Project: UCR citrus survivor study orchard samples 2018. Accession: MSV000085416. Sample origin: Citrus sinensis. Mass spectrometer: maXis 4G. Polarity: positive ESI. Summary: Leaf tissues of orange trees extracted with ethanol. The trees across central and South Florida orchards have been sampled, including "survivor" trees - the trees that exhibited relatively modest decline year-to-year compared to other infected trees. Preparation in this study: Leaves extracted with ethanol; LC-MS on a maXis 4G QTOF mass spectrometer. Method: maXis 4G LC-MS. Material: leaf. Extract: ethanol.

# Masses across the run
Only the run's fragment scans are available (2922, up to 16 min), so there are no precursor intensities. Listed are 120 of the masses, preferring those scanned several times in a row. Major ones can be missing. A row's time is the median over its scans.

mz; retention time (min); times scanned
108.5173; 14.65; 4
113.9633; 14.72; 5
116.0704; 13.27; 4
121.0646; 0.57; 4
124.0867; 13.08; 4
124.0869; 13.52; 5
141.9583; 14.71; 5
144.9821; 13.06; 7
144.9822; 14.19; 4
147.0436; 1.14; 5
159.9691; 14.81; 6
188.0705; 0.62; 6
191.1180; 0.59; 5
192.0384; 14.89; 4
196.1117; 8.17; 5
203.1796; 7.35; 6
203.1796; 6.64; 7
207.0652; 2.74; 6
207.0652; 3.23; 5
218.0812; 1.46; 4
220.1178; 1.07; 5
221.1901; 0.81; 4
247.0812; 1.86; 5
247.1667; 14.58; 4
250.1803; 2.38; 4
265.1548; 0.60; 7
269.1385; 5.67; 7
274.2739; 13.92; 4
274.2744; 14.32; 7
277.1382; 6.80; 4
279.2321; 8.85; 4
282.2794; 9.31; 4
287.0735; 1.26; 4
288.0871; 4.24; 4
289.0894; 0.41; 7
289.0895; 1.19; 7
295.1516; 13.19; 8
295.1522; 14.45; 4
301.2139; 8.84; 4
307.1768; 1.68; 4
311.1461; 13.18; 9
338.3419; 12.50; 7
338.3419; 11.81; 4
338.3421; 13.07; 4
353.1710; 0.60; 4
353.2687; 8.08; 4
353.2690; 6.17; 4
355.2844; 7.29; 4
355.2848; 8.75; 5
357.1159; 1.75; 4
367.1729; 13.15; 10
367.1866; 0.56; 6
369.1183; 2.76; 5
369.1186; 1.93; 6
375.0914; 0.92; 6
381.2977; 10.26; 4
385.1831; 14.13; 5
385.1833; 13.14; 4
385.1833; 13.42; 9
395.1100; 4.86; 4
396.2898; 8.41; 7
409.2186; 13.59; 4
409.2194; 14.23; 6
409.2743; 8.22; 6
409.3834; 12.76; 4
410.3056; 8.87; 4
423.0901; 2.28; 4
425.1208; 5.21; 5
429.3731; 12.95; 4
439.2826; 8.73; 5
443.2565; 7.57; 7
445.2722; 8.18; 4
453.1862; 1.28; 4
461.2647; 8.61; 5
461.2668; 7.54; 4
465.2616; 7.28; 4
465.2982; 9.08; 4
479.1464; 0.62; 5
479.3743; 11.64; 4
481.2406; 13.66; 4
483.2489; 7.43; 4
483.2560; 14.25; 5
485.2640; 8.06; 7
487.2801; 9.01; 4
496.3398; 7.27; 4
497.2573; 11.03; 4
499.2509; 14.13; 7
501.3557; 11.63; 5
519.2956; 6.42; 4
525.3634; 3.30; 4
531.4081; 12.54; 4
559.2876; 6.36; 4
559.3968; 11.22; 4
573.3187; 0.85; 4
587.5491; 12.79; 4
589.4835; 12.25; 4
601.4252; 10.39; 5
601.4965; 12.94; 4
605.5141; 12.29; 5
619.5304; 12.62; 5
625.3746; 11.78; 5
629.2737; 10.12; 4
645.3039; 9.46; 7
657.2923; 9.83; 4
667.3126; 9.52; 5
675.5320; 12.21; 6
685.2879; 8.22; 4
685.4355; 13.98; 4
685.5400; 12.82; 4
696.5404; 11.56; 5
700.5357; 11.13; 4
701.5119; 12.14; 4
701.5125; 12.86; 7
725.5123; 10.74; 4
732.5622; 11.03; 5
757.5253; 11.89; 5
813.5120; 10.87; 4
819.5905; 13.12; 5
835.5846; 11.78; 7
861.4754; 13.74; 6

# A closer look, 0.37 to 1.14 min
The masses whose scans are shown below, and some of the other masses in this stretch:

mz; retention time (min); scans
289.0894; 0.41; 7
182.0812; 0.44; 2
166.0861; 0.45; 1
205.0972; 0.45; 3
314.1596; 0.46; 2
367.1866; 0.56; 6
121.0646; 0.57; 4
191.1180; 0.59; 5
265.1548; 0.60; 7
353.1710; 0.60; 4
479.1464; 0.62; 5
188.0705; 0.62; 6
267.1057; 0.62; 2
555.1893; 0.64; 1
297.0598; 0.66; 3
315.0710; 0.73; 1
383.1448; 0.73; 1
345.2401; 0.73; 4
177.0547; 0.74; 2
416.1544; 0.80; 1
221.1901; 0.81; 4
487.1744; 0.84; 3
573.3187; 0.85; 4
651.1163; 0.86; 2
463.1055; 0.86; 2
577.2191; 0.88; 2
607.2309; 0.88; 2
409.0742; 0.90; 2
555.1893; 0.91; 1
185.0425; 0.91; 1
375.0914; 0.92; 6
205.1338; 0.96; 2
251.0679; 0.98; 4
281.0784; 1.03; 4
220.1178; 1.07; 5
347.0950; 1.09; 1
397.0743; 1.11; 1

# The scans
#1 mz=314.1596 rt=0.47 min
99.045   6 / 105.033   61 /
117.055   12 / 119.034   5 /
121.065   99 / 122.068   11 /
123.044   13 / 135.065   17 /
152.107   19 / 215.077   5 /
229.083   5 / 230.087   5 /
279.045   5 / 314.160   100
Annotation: C15H24NO6+; most likely C15H23NO6 as [M+H]+. No structure assigned.
Ranked candidates for C15H23NO6 [M+H]+:
  22% CNCCc1ccc(OC2OC(CO)C(O)C(O)C2O)cc1 (in silico)
  78% something else
Peak formulas, by exact mass:
  m/z 99.045 C5H7O2+
  m/z 105.033 C7H5O+
  m/z 117.055 C5H9O3+
  m/z 119.034 C4H7O4+
  m/z 121.065 C8H9O+
  m/z 123.044 C7H7O2+
  m/z 135.065 C5H11O4+
  m/z 152.107 C9H14NO+
  m/z 314.160 C15H24NO6+ (precursor)

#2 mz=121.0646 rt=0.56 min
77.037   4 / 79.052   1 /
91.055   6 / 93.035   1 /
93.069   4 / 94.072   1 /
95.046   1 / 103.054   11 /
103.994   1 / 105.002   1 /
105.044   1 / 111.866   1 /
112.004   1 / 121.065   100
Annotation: The ion is C8H9O+. A better scan would help confirm this.
Peak formulas, by exact mass:
  m/z 91.055 C7H7+ loss of CH2O
  m/z 93.069 C7H9+ loss of CO
  m/z 103.054 C8H7+ loss of H2O
  m/z 121.065 C8H9O+ (precursor)

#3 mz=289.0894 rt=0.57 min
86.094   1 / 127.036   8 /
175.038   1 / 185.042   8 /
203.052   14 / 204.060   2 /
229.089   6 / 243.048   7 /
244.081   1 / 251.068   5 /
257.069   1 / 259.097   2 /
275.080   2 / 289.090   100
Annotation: C10H18NaO8+; most likely C10H18O8 as [M+Na]+. No structure assigned.
Ranked candidates for C10H18O8 [M+Na]+:
  50% CC(C)(OC1OC(CO)C(O)C(O)C1O)C(=O)O
  50% something else
Peak formulas, by exact mass:
  m/z 127.036 C4H8NaO3+
  m/z 185.042 C6H10NaO5+
  m/z 203.052 C6H12NaO6+ loss of C4H6O2
  m/z 243.048 C8H12NaO7+ loss of C2H6O
  m/z 289.090 C10H18NaO8+ (precursor)

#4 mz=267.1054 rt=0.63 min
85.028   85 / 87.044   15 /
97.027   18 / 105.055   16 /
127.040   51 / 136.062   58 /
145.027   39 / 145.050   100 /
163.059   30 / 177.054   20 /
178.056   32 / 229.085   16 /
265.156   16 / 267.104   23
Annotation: Fragments with one fitting formula: 87.044 C4H7O2+, 85.028 C4H5O2+.

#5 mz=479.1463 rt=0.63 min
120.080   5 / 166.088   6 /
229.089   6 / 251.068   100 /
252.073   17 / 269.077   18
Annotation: The ion is C28H24NaO6+. A better scan would help confirm this.
Peak formulas, by exact mass:
  m/z 251.068 C14H12NaO3+
  m/z 269.077 C14H14NaO4+

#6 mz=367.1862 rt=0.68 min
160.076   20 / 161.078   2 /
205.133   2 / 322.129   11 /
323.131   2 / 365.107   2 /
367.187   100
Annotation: [M+H]+ of C18H26N2O6; a weak lead is CN(C)CCc1c[nH]c2ccc(OC3OC(CO)C(O)C(O)C3O)cc12 or something close to it.
Peak formulas, by exact mass:
  m/z 160.076 C10H10NO+
  m/z 205.133 C12H17N2O+
  m/z 322.129 C16H20NO6+ loss of C2H7N
  m/z 367.187 C18H27N2O6+ (precursor)

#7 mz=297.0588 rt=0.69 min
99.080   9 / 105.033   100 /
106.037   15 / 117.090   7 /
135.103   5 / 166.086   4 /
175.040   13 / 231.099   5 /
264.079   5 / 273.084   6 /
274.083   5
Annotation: Ion formula probably C17H13O3S+. A better scan would help confirm this.
Peak formulas, by exact mass:
  m/z 105.033 C7H5O+

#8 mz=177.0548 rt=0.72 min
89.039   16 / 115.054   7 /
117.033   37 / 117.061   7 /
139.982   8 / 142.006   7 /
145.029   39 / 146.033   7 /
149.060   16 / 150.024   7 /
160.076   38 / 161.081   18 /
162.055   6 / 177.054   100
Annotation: The ion is C10H9O3+. May be an in-source fragment.

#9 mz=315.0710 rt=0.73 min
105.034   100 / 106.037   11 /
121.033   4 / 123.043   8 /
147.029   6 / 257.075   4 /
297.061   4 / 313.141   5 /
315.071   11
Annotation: [M+H]+ of C13H14O9; best candidate, uncertain: 2-benzoyloxy-3,4,5-trihydroxyhexanedioic acid, O=C(OC(C(=O)O)C(O)C(O)C(O)C(=O)O)c1ccccc1.
Ranked candidates for C13H14O9 [M+H]+:
  61% 2-benzoyloxy-3,4,5-trihydroxyhexanedioic acid, O=C(OC(C(=O)O)C(O)C(O)C(O)C(=O)O)c1ccccc1
  39% something else
Peak formulas, by exact mass:
  m/z 105.034 C7H5O+
  m/z 123.043 C7H7O2+
  m/z 147.029 C5H7O5+
  m/z 297.061 C13H13O8+ loss of H2O
  m/z 315.071 C13H15O9+ (precursor)

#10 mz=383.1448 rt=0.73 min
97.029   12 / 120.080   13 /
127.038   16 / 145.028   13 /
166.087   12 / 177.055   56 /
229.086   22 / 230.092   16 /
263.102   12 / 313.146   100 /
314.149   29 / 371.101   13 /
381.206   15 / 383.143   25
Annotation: The ion is C17H23N2O8+. A better scan would help confirm this.

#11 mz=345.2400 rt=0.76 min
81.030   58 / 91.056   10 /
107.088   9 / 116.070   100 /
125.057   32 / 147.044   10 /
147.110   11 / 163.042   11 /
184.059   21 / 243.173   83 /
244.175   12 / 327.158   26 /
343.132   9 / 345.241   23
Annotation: Ion formula probably C20H34NaO3+. A better scan would help confirm this.

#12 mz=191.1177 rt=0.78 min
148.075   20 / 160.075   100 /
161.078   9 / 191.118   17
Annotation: Likely N-Methylserotonin, CNCCc1c[nH]c2ccc(O)cc12 (C11H14N2O, [M+H]+).
Ranked candidates for C11H14N2O [M+H]+:
  78% N-Methylserotonin, CNCCc1c[nH]c2ccc(O)cc12
  22% something else
Peak formulas, by exact mass:
  m/z 148.075 C9H10NO+ loss of C2H5N
  m/z 160.075 C10H10NO+ loss of CH5N
  m/z 191.118 C11H15N2O+ (precursor)

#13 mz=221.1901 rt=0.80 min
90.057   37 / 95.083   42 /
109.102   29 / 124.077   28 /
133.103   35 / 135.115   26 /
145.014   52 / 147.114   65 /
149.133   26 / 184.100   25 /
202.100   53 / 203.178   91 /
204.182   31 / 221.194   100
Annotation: Mass differences fit H2O to 203.178. Fragments with one fitting formula: 149.133 C11H17+.

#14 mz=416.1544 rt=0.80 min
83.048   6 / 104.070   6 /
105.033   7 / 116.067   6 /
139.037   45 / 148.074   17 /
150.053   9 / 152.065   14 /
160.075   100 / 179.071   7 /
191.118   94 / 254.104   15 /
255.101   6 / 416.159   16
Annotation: Ion formula probably C18H26NO10+. A better scan would help confirm this. Much of the strong signal is not assigned to this ion.

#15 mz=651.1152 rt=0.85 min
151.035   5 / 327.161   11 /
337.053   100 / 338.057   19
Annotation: Ion formula probably C26H28NaO18+. A better scan would help confirm this.
Peak formulas, by exact mass:
  m/z 337.053 C13H14NaO9+

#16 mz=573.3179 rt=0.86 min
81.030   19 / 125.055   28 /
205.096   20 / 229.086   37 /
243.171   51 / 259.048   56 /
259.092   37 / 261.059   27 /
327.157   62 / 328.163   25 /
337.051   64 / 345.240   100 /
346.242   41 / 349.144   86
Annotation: Unassigned.

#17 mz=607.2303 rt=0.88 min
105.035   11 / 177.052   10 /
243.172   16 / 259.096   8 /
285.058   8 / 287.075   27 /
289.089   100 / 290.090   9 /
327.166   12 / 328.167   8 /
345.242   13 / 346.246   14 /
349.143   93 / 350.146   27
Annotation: C35H36NaO8+; most likely C35H36O8 as [M+Na]+. No structure assigned. A better scan would help confirm this.
Peak formulas, by exact mass:
  m/z 177.052 C8H10NaO3+
  m/z 243.172 C15H24NaO+
  m/z 259.096 C15H15O4+
  m/z 285.058 C10H14NaO8+
  m/z 289.089 C10H18NaO8+
  m/z 349.143 C22H21O4+

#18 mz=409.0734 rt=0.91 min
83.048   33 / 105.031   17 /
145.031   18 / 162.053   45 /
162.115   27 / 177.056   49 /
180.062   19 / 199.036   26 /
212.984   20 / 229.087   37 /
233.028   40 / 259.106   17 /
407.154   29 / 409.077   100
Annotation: No confident match or formula.

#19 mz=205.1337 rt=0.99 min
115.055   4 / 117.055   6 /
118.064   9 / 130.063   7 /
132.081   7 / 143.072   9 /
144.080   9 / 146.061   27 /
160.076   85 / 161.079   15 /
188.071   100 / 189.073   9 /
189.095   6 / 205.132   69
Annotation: The ion is C12H17N2O+. A better scan would help confirm this.

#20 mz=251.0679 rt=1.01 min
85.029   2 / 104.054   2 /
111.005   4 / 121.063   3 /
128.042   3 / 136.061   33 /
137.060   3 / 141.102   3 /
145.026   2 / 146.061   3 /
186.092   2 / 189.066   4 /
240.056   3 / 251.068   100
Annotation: Fragments with one fitting formula: 141.102 C7H13N2O+, 137.060 C8H9O2+.

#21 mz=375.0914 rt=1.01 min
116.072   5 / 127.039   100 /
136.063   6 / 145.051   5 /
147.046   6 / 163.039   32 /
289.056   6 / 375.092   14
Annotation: Fragments with one fitting formula: 127.039 C6H7O3+. Ranked ion formulas (unconfirmed): C14H14F3N4O5+, score 0.09.

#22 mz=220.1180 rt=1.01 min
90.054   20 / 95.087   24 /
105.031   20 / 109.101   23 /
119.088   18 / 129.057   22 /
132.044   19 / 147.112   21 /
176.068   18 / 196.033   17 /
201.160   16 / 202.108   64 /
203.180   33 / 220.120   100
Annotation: Mass differences fit H2O to 202.108. Fragments with one fitting formula: 147.112 C6H15N2O2+, 90.054 C3H8NO2+.

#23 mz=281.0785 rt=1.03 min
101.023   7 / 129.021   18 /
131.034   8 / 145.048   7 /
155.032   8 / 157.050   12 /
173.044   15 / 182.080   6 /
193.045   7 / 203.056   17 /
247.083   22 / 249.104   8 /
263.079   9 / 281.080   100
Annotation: Ion formula probably C15H14NaO4+. A better scan would help confirm this.

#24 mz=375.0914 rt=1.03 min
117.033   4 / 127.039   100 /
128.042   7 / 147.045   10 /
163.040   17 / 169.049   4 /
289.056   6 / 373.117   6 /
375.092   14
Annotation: Fragments with one fitting formula: 127.039 C6H7O3+. Ranked ion formulas (unconfirmed): C14H14F3N4O5+, score 0.14.

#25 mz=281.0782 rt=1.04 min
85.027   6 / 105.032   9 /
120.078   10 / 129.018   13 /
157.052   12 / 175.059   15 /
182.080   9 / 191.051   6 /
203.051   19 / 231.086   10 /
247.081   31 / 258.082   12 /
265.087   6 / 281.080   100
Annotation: Ion formula probably C15H14NaO4+. A better scan would help confirm this.

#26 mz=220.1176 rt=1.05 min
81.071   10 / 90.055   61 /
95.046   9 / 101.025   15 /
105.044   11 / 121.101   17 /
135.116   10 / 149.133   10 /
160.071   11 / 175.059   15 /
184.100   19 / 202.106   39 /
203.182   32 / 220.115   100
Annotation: Mass differences fit H2O to 202.106, C2H7N to 175.059. Fragments with one fitting formula: 105.044 C6H5N2+, 90.055 C3H8NO2+.

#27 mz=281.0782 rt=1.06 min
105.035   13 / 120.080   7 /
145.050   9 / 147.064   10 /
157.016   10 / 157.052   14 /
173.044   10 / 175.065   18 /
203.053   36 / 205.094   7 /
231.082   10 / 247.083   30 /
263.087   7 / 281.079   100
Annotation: Fragments with one fitting formula: 145.050 C6H9O4+, 120.080 C8H10N+.

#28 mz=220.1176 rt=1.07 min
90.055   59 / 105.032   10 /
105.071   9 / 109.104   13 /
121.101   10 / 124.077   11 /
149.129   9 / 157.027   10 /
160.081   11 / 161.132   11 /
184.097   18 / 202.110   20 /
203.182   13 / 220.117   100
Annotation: [M+H]+ of C9H17NO5; best candidate, uncertain: pantothenic acid, CC(C)(CO)C(O)C(=O)NCCC(=O)O.

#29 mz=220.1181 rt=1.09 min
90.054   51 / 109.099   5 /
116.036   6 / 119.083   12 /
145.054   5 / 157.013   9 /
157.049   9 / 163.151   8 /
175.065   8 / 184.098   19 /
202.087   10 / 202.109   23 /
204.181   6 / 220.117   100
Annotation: [M+H]+ of C9H17NO5; best candidate, uncertain: pantothenic acid, CC(C)(CO)C(O)C(=O)NCCC(=O)O.

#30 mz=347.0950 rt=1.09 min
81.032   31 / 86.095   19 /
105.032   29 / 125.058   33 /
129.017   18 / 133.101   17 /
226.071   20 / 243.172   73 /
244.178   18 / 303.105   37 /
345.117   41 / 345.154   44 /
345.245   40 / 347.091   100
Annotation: Mass differences fit CO2 to 303.105. Fragments with one fitting formula: 133.101 C10H13+.

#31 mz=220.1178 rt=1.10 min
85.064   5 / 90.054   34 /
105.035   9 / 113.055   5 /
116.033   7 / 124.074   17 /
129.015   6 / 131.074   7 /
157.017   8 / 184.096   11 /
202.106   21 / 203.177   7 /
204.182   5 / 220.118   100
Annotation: [M+H]+ of C9H17NO5; best candidate, uncertain: pantothenic acid, CC(C)(CO)C(O)C(=O)NCCC(=O)O.

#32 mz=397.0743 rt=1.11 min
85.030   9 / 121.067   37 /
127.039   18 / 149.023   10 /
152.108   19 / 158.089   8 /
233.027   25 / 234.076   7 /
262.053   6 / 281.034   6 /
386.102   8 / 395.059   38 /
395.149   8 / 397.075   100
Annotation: Ion formula probably C15H18NaO11+. This ion alone may not settle the call.

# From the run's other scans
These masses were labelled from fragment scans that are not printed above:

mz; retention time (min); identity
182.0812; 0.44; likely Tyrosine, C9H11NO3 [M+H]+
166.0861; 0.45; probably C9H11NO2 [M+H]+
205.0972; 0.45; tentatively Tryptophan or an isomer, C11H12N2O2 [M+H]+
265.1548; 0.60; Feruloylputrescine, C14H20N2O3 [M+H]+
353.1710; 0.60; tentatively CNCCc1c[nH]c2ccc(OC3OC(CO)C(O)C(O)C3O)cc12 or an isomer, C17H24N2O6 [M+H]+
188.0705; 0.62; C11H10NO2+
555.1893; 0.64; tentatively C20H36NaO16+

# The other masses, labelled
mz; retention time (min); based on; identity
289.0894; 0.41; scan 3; probably C10H18O8 [M+Na]+
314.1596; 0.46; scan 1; probably C15H23NO6 [M+H]+
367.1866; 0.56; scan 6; tentatively CN(C)CCc1c[nH]c2ccc(OC3OC(CO)C(O)C(O)C3O)cc12 or an isomer, C18H26N2O6 [M+H]+
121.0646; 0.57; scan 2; probably C8H9O+
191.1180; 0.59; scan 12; likely N-Methylserotonin, C11H14N2O [M+H]+
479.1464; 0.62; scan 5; probably C28H24NaO6+
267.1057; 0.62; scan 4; unassigned
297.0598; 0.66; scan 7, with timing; tentatively C17H13O3S+, though it may just be [M+H-H2O]+ of the molecule that gives 315.0710 (C13H14O9)
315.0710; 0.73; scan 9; tentatively 2-benzoyloxy-3,4,5-trihydroxyhexanedioic acid, C13H14O9 [M+H]+
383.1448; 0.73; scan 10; probably C17H23N2O8+
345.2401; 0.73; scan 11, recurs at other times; tentatively C20H34NaO3+ (perhaps background, or a peak's tail)
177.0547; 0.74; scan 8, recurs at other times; probably C10H9O3+ (perhaps background, or a peak's tail)
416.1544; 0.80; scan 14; tentatively C18H26NO10+ (the spectrum may be mixed)
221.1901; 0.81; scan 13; unassigned
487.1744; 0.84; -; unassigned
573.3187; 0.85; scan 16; unassigned
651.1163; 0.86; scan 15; tentatively C26H28NaO18+
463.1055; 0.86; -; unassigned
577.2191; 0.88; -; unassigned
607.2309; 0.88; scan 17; probably C35H36O8 [M+Na]+
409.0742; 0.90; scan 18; unassigned
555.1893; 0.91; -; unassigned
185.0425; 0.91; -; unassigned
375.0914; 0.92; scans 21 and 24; unassigned
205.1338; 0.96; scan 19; probably C12H17N2O+
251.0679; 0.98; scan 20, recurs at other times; unassigned (perhaps background, or a peak's tail)
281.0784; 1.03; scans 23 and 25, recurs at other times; tentatively C15H14NaO4+ (perhaps background, or a peak's tail)
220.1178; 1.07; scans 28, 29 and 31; tentatively pantothenic acid, C9H17NO5 [M+H]+
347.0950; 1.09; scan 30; unassigned
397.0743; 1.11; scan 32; tentatively C15H18NaO11+